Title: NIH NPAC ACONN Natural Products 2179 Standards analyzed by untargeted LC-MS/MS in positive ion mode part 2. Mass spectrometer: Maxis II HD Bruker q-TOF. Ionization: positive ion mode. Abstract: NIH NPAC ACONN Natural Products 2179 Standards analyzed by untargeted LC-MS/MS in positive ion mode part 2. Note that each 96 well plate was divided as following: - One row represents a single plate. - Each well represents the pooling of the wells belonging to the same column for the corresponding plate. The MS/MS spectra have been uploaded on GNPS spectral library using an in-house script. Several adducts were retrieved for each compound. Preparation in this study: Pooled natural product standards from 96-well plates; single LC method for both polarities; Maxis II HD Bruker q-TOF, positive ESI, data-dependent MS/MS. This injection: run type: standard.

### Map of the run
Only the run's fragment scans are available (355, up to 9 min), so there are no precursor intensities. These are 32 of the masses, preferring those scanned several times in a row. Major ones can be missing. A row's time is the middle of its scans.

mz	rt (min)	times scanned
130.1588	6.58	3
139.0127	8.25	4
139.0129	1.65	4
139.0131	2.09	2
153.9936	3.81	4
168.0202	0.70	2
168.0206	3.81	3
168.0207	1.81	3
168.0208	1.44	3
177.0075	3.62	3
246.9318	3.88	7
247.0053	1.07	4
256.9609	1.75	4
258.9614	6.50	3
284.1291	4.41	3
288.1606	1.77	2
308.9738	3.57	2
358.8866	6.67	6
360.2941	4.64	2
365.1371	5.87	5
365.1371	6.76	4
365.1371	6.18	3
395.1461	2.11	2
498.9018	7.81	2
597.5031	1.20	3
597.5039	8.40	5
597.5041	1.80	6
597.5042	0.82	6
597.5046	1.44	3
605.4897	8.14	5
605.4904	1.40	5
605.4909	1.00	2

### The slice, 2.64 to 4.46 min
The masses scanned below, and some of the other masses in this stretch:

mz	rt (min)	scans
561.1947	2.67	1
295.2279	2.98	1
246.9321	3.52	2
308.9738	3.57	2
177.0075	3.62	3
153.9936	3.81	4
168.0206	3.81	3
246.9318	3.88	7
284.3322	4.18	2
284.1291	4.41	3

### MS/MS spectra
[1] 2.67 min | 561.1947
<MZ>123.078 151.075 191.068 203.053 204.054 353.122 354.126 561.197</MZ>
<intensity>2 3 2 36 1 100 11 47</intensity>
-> The ion is C26H34NaO12+.
Candidates for C26H34O12 [M+Na]+, with the chance of each:
- COc1ccc(C=CC(=O)OC2CC(C)(O)C3C(OC4OC(CO)C(O)C(O)C4O)OC=CC23)cc1OC (14%)
- not listed (86%)

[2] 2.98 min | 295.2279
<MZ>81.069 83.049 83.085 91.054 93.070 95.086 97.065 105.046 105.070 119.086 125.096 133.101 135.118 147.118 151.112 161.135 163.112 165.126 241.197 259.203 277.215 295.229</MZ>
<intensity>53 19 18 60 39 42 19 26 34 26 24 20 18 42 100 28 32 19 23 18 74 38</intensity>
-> The ion is C18H31O3+.

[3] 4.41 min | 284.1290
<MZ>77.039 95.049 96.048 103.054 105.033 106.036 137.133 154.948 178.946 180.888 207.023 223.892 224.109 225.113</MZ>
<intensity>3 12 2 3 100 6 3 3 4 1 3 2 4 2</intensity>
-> The ion is C17H18NO3+.

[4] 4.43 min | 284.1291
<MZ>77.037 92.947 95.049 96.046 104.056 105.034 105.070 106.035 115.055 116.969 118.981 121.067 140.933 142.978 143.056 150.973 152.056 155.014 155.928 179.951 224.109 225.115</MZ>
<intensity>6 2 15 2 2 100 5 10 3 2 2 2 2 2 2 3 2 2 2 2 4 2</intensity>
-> The ion is C17H18NO3+.

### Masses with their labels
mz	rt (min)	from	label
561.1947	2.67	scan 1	C26H34NaO12+
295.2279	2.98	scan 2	C18H31O3+
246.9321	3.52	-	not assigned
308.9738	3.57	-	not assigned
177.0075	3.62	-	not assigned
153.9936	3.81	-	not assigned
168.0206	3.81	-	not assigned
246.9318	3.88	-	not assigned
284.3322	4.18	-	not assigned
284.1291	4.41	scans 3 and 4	C17H18NO3+